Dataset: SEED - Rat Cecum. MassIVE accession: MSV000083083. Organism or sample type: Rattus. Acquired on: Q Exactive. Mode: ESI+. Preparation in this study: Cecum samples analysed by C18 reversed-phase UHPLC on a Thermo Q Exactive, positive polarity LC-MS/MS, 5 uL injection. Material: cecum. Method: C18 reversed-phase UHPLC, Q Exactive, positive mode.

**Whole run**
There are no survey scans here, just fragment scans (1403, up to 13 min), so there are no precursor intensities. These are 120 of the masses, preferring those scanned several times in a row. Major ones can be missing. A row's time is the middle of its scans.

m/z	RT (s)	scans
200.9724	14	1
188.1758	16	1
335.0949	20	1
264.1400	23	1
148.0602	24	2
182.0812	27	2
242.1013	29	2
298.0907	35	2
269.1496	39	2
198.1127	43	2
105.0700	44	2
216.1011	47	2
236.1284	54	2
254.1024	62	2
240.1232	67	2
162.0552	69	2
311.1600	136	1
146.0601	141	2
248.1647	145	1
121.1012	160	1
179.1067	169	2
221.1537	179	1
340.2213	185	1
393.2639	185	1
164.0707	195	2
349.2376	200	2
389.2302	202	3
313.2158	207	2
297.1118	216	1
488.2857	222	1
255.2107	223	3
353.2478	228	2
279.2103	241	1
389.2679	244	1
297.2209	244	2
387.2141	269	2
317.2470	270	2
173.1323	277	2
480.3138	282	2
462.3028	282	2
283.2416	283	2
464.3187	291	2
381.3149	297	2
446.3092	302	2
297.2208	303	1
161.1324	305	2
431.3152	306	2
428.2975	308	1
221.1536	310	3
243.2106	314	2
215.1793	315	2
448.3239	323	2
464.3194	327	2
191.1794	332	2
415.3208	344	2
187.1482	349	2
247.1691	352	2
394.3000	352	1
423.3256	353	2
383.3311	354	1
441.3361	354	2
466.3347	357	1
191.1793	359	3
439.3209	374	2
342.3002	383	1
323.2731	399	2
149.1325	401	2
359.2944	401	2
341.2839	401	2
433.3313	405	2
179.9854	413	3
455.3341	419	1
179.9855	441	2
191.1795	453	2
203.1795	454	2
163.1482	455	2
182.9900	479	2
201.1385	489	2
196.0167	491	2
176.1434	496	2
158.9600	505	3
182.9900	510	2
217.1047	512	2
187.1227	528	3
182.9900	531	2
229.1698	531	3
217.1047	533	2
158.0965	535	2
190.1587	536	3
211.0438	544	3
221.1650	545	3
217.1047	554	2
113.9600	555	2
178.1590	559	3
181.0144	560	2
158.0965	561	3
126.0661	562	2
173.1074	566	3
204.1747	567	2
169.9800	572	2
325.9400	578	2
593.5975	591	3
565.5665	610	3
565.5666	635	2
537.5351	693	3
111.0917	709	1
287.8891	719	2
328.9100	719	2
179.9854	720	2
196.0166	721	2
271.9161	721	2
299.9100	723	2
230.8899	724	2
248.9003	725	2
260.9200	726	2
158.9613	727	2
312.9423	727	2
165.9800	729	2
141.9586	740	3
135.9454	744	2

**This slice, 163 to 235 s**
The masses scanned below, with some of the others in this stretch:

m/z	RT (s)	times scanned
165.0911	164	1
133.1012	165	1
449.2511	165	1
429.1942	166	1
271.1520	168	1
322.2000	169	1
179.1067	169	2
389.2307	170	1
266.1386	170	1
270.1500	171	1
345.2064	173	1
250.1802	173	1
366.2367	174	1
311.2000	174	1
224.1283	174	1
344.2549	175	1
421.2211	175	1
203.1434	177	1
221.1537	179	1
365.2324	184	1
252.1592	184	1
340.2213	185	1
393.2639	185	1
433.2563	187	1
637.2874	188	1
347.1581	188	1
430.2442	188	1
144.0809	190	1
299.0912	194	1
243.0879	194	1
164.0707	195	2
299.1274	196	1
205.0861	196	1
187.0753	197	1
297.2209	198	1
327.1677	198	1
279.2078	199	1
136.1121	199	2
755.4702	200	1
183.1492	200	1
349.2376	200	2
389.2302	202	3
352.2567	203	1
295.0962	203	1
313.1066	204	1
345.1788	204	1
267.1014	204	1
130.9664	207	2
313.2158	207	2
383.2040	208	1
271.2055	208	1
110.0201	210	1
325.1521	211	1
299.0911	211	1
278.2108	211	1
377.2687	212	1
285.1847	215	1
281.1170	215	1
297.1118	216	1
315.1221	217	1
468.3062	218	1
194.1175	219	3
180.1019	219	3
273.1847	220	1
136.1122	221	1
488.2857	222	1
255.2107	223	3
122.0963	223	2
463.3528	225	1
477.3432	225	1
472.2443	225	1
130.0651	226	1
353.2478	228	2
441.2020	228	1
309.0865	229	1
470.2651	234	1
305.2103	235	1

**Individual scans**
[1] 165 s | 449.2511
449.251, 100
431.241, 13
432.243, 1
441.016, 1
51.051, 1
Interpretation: Composition C23H38NaO7+; not identified further.
Fragment ions: 449.251 C23H38NaO7+ precursor; 431.241 C23H36NaO6+

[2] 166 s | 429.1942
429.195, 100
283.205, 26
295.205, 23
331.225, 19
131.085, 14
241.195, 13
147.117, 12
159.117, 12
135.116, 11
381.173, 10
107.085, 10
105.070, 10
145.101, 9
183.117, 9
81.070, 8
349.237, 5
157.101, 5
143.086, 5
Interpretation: Mass differences fit SO3 to 349.237. Small ions: 159.117 C12H15+, 157.101 C12H13+, 147.117 C11H15+, 145.101 C11H13+, 143.086 C11H11+, 135.116 C10H15+, 131.085 C10H11+, 107.085 C8H11+, 105.070 C8H9+, 81.070 C6H9+.

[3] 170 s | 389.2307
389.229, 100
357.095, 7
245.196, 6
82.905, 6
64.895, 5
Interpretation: Best ion formula, uncertain: C21H34NaO5+. This scan alone may not settle the call.

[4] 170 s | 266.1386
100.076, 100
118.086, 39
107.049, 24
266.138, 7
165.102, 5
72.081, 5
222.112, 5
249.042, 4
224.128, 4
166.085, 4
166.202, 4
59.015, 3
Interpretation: Composition C14H20NO4+; not identified further.
Fragment ions: 266.138 C14H20NO4+ precursor; 222.112 C12H16NO3+; 118.086 C5H12NO2+; 107.049 C7H7O+; 100.076 C5H10NO+; 72.081 C4H10N+

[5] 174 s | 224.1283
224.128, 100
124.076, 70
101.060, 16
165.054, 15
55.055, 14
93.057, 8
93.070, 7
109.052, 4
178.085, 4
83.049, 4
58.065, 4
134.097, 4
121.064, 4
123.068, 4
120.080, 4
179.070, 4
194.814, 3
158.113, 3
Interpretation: Best ion formula, uncertain: C12H18NO3+.
Fragment ions: 224.128 C12H18NO3+ precursor; 179.070 C10H11O3+; 178.085 C10H12NO2+; 165.054 C9H9O3+; 134.097 C9H12N+; 124.076 C7H10NO+; 121.064 C8H9O+; 120.080 C8H10N+; 101.060 C5H9O2+; 93.070 C7H9+; 93.057 C6H7N+•; 83.049 C5H7O+; 58.065 C3H8N+; 55.055 C4H7+

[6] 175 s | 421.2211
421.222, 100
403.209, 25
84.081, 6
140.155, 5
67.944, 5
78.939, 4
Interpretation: Candidate ion formulas, none certain: C22H28F3N4O+, score 0.33.

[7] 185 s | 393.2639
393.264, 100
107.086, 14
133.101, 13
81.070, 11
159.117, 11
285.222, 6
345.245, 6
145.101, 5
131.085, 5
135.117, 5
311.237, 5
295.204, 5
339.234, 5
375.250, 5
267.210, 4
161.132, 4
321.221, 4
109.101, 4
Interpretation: Best ion formula, uncertain: C23H37O5+.
Fragment ions: 393.264 C23H37O5+ precursor; 321.221 C23H29O+; 311.237 C22H31O+; 285.222 C20H29O+; 267.210 C20H27+; 161.132 C12H17+; 159.117 C12H15+; 145.101 C11H13+; 135.117 C10H15+; 133.101 C10H13+; 131.085 C10H11+; 109.101 C8H13+; 107.086 C8H11+; 81.070 C6H9+

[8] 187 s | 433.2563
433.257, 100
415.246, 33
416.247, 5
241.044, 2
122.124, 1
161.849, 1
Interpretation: Composition C23H38NaO6+; not identified further.
Fragment ions: 433.257 C23H38NaO6+ precursor; 415.246 C23H36NaO5+

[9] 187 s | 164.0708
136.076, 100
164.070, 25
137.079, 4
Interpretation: Composition C9H10NO2+; not identified further.
Fragment ions: 164.070 C9H10NO2+ precursor; 136.076 C8H10NO+

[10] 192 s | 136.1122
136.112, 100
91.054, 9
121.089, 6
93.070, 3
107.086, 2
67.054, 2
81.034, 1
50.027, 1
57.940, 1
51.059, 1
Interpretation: Composition C9H14N+; not identified further.
Fragment ions: 136.112 C9H14N+ precursor; 121.089 C8H11N+•; 107.086 C8H11+; 93.070 C7H9+; 91.054 C7H7+; 67.054 C5H7+

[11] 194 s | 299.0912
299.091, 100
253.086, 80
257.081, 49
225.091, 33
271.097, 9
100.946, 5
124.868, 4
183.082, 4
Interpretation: Composition C17H15O5+; not identified further.
Fragment ions: 299.091 C17H15O5+ precursor; 271.097 C16H15O4+; 257.081 C15H13O4+; 253.086 C16H13O3+; 225.091 C15H13O2+

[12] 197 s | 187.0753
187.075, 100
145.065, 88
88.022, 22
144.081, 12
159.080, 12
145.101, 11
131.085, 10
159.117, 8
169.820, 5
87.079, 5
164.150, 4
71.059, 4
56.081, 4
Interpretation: Composition C12H11O2+; not identified further.
Fragment ions: 187.075 C12H11O2+ precursor; 159.080 C11H11O+; 145.065 C10H9O+; 131.085 C10H11+

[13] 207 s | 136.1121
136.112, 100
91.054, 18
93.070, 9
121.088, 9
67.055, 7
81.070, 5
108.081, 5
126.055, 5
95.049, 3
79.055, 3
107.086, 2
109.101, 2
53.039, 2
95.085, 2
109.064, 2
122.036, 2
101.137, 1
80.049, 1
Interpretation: Composition C9H14N+; not identified further.
Fragment ions: 136.112 C9H14N+ precursor; 121.088 C8H11N+•; 109.101 C8H13+; 108.081 C7H10N+; 107.086 C8H11+; 95.085 C7H11+; 93.070 C7H9+; 91.054 C7H7+; 81.070 C6H9+; 80.049 C5H6N+; 79.055 C6H7+; 67.055 C5H7+; 53.039 C4H5+

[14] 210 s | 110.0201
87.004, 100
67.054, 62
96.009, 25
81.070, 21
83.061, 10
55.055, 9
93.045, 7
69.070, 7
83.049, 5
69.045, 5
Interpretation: Reads as inorganic or metal-containing ion. This scan alone may not settle the call.

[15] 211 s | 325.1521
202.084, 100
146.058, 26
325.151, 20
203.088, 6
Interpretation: Best ion formula, uncertain: C17H22N2NaO3+. This scan alone may not settle the call.
Fragment ions: 325.151 C17H22N2NaO3+ precursor; 202.084 C10H13NNaO2+; 146.058 C7H9NNaO+

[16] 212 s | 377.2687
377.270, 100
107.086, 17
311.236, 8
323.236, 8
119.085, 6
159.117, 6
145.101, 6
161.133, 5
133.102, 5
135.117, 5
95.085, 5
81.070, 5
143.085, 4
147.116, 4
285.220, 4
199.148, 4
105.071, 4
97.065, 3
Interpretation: Likely formula C23H36O4 ([M+H]+, ion C23H37O4+). Class: Steroids and steroid derivatives.
Fragment ions: 377.270 C23H37O4+ precursor; 323.236 C23H31O+; 311.236 C22H31O+; 285.220 C20H29O+; 199.148 C15H19+; 161.133 C12H17+; 159.117 C12H15+; 147.116 C11H15+; 145.101 C11H13+; 143.085 C11H11+; 135.117 C10H15+; 133.102 C10H13+; 119.085 C9H11+; 107.086 C8H11+; 105.071 C8H9+; 97.065 C6H9O+; 95.085 C7H11+; 81.070 C6H9+
Possible structures for C23H36O4 [M+H]+ (probability): CC12CCC(=O)C=C1C(CO)CC1C2CCC2(C)C1CCC2(O)CCCO (0.13); CCC1C=C2CCC3C(C(O)CC4(C)C3CCC4(O)C(=O)CO)C2(C)CC1 (0.05); CC12CCC(O)CC1CCC1C2CCC2(C)C(C3COC(=O)C3)CCC12O (0.04); none of these (0.78)

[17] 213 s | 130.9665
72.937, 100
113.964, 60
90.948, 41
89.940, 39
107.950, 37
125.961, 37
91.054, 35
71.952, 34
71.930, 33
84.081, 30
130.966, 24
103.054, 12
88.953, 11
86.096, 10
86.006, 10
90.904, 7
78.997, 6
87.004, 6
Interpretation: Reads as inorganic or metal-containing ion.

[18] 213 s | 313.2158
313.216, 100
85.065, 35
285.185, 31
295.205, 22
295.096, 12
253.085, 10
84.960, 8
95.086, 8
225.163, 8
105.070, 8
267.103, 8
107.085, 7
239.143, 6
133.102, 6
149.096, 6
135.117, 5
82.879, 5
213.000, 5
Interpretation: Composition C21H29O2+; not identified further. Class: Steroids and steroid derivatives.
Fragment ions: 313.216 C21H29O2+ precursor; 295.205 C21H27O+; 285.185 C19H25O2+; 239.143 C17H19O+; 225.163 C17H21+; 149.096 C10H13O+; 135.117 C10H15+; 133.102 C10H13+; 107.085 C8H11+; 105.070 C8H9+; 95.086 C7H11+; 85.065 C5H9O+

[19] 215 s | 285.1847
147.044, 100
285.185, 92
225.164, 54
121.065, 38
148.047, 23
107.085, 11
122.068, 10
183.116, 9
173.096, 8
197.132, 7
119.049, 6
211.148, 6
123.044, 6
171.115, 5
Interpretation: Composition C19H25O2+; not identified further.
Fragment ions: 285.185 C19H25O2+ precursor; 225.164 C17H21+; 211.148 C16H19+; 197.132 C15H17+; 183.116 C14H15+; 173.096 C12H13O+; 147.044 C9H7O2+; 123.044 C7H7O2+; 121.065 C8H9O+; 119.049 C8H7O+; 107.085 C8H11+

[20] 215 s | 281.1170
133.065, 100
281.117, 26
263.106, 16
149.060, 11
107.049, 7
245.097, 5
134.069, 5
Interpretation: Composition C18H17O3+; not identified further. Class: Furanoid lignans.
Fragment ions: 281.117 C18H17O3+ precursor; 263.106 C18H15O2+; 245.097 C18H13O+; 149.060 C9H9O2+; 133.065 C9H9O+; 107.049 C7H7O+

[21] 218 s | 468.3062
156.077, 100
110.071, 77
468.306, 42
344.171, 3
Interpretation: Likely formula C24H41N3O6 ([M+H]+, ion C24H42N3O6+). Class: Carboxylic acids and derivatives.
Fragment ions: 468.306 C24H42N3O6+ precursor; 156.077 C6H10N3O2+; 110.071 C5H8N3+

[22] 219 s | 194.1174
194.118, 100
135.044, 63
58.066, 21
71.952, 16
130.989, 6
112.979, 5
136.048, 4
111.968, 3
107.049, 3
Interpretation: Likely formula C11H16NO2 ([M]+, ion C11H16NO2+).
Fragment ions: 194.118 C11H16NO2+ precursor; 135.044 C8H7O2+; 107.049 C7H7O+; 58.066 C3H8N+
Possible structures for C11H16NO2 [M]+ (probability): (4-carboxyphenyl)methyl-trimethylazanium, C[N+](C)(C)Cc1ccc(C(=O)O)cc1 (0.48); (3-carboxyphenyl)methyl-trimethylazanium, C[N+](C)(C)Cc1cccc(C(=O)O)c1 (0.03); none of these (0.49)

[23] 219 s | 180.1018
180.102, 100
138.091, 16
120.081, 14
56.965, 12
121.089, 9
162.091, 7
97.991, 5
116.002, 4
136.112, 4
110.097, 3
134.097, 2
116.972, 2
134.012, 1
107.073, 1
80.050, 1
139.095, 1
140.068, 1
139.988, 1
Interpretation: Composition C10H14NO2+; not identified further.
Fragment ions: 180.102 C10H14NO2+ precursor; 162.091 C10H12NO+; 138.091 C8H12NO+; 136.112 C9H14N+; 134.097 C9H12N+; 121.089 C8H11N+•; 120.081 C8H10N+; 110.097 C7H12N+; 80.050 C5H6N+

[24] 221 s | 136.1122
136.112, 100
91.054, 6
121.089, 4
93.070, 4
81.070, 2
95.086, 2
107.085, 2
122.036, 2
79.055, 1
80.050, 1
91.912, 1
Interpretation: Composition C9H14N+; not identified further.
Fragment ions: 136.112 C9H14N+ precursor; 121.089 C8H11N+•; 107.085 C8H11+; 95.086 C7H11+; 93.070 C7H9+; 91.054 C7H7+; 81.070 C6H9+; 80.050 C5H6N+; 79.055 C6H7+

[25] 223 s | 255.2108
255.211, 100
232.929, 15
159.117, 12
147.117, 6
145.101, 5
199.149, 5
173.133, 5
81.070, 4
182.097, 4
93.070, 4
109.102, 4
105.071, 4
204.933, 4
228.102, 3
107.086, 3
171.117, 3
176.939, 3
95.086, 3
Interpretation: Composition C19H27+; not identified further.
Fragment ions: 255.211 C19H27+ precursor; 199.149 C15H19+; 173.133 C13H17+; 171.117 C13H15+; 159.117 C12H15+; 147.117 C11H15+; 145.101 C11H13+; 109.102 C8H13+; 107.086 C8H11+; 105.071 C8H9+; 95.086 C7H11+; 93.070 C7H9+; 81.070 C6H9+
Possible structures (probability): Androsterone, CC12CCC3C(CCC4CC(O)CCC43C)C1CCC2=O as [M+H-2H2O]+ (0.27); CC12C=CCC1C1C(O)CC3CC(O)CCC3(C)C1CC2 as [M+H-2H2O]+ (0.16); CC12CCCCC1=CC=C1C2=CCC2(C)CCCC12 as [M+H]+ (0.04); Cetadiol, CC12CCC3C(CC=C4CC(O)CCC43C)C1CC(O)C2 as [M+H-2H2O]+ (0.03); none of these (0.50)

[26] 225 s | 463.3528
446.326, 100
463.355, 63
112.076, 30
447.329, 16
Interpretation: Best ion formula, uncertain: C27H47N2O4+.
Fragment ions: 463.355 C27H47N2O4+ precursor; 446.326 C27H44NO4+; 112.076 C6H10NO+

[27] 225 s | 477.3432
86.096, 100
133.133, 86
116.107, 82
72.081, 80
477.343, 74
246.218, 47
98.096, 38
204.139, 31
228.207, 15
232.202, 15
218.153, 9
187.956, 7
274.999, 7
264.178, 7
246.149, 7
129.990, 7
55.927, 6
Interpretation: Likely formula C26H44N4O4 ([M+H]+, ion C26H45N4O4+). Class: Carboxylic acids and derivatives.
Fragment ions: 477.343 C26H45N4O4+ precursor; 246.218 C12H28N3O2+; 246.149 C15H20NO2+; 232.202 C11H26N3O2+; 228.207 C12H26N3O+; 204.139 C13H18NO+; 133.133 C6H17N2O+; 116.107 C6H14NO+; 98.096 C6H12N+; 86.096 C5H12N+; 72.081 C4H10N+

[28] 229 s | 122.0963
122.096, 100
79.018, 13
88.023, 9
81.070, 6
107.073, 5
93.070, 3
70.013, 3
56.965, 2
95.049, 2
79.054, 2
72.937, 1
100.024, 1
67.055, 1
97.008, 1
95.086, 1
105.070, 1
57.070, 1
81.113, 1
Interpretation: Composition C8H12N+; not identified further. Possibly formed in the source.

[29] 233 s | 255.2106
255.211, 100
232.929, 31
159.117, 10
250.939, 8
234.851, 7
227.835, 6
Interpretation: Composition C19H27+; not identified further. This scan alone may not settle the call.

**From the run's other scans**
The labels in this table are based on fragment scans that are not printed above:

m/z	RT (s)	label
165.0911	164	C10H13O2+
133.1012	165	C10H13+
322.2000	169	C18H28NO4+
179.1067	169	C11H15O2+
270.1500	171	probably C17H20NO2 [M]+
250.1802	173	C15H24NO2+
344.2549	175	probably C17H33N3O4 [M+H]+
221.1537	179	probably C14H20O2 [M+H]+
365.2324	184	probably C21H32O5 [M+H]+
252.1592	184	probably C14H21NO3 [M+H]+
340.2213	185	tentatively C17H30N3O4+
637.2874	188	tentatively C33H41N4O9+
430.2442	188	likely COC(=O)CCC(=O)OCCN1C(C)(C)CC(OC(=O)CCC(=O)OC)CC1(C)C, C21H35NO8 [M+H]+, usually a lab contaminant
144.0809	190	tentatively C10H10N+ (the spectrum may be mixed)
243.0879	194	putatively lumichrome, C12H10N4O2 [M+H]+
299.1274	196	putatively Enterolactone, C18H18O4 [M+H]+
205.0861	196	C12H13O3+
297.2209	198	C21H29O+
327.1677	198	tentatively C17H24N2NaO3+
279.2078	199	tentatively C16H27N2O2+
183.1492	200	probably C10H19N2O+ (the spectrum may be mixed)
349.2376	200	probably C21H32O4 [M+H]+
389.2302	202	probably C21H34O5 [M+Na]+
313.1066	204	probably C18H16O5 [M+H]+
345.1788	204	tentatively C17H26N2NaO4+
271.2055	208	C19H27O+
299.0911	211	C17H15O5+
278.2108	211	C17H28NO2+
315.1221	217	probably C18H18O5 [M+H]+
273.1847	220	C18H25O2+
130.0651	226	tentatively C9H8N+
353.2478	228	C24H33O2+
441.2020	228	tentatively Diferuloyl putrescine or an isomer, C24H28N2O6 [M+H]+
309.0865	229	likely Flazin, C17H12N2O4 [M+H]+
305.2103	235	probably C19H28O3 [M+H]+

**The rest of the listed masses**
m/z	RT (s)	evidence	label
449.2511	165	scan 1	C23H38NaO7+
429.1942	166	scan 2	unknown
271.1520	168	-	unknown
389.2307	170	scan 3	tentatively C21H34NaO5+
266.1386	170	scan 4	C14H20NO4+
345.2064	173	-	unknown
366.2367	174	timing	probably [M+Na]+ of the molecule that gives 344.2549 (C17H33N3O4)
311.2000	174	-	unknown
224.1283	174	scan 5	tentatively C12H18NO3+
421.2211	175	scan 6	unknown
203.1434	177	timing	probably [M+H-H2O]+ of the molecule that gives 221.1537 (C14H20O2)
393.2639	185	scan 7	tentatively C23H37O5+
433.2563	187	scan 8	C23H38NaO6+
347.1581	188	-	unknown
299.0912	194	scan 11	C17H15O5+
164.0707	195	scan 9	C9H10NO2+
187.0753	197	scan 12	C12H11O2+
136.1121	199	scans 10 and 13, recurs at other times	C9H14N+ (perhaps background, or a peak's tail)
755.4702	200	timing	probably [2M+Na]+ of the molecule that gives 389.2302 (C21H34O5)
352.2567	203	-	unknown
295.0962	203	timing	probably [M+H-H2O]+ of the molecule that gives 313.1066 (C18H16O5)
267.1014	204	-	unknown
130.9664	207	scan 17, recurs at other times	probably an inorganic or metal-containing ion (perhaps background, or a peak's tail)
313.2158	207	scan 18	C21H29O2+
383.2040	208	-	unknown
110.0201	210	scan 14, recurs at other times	probably an inorganic or metal-containing ion (perhaps background, or a peak's tail)
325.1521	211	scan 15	tentatively C17H22N2NaO3+
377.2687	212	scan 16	probably C23H36O4 [M+H]+
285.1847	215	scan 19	C19H25O2+
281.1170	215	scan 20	C18H17O3+
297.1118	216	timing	probably [M+H-H2O]+ of the molecule that gives 315.1221 (C18H18O5)
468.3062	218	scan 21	probably C24H41N3O6 [M+H]+
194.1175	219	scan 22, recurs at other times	probably C11H16NO2 [M]+ (perhaps background, or a peak's tail)
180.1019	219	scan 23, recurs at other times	C10H14NO2+ (perhaps background, or a peak's tail)
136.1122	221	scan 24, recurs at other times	C9H14N+ (perhaps background, or a peak's tail)
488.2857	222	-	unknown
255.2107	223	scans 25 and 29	C19H27+
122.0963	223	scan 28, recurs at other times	probably C8H12N+ (perhaps background, or a peak's tail)
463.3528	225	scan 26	tentatively C27H47N2O4+
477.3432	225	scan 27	probably C26H44N4O4 [M+H]+
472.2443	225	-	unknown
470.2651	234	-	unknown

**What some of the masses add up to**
- At 175 s, 2 masses probably come from one molecule, C17H33N3O4: 344.2549 [M+H]+ and 366.2367 [M+Na]+.
- At 179 s, 2 masses probably come from one molecule, C14H20O2: 221.1537 [M+H]+ and 203.1434 [M+H-H2O]+.
- At 202 s, 2 masses probably come from one molecule, C21H34O5: 389.2302 [M+Na]+ and 755.4702 [2M+Na]+.
- At 204 s, 2 masses probably come from one molecule, C18H16O5: 313.1066 [M+H]+ and 295.0962 [M+H-H2O]+.
- At 217 s, 2 masses probably come from one molecule, C18H18O5: 315.1221 [M+H]+ and 297.1118 [M+H-H2O]+.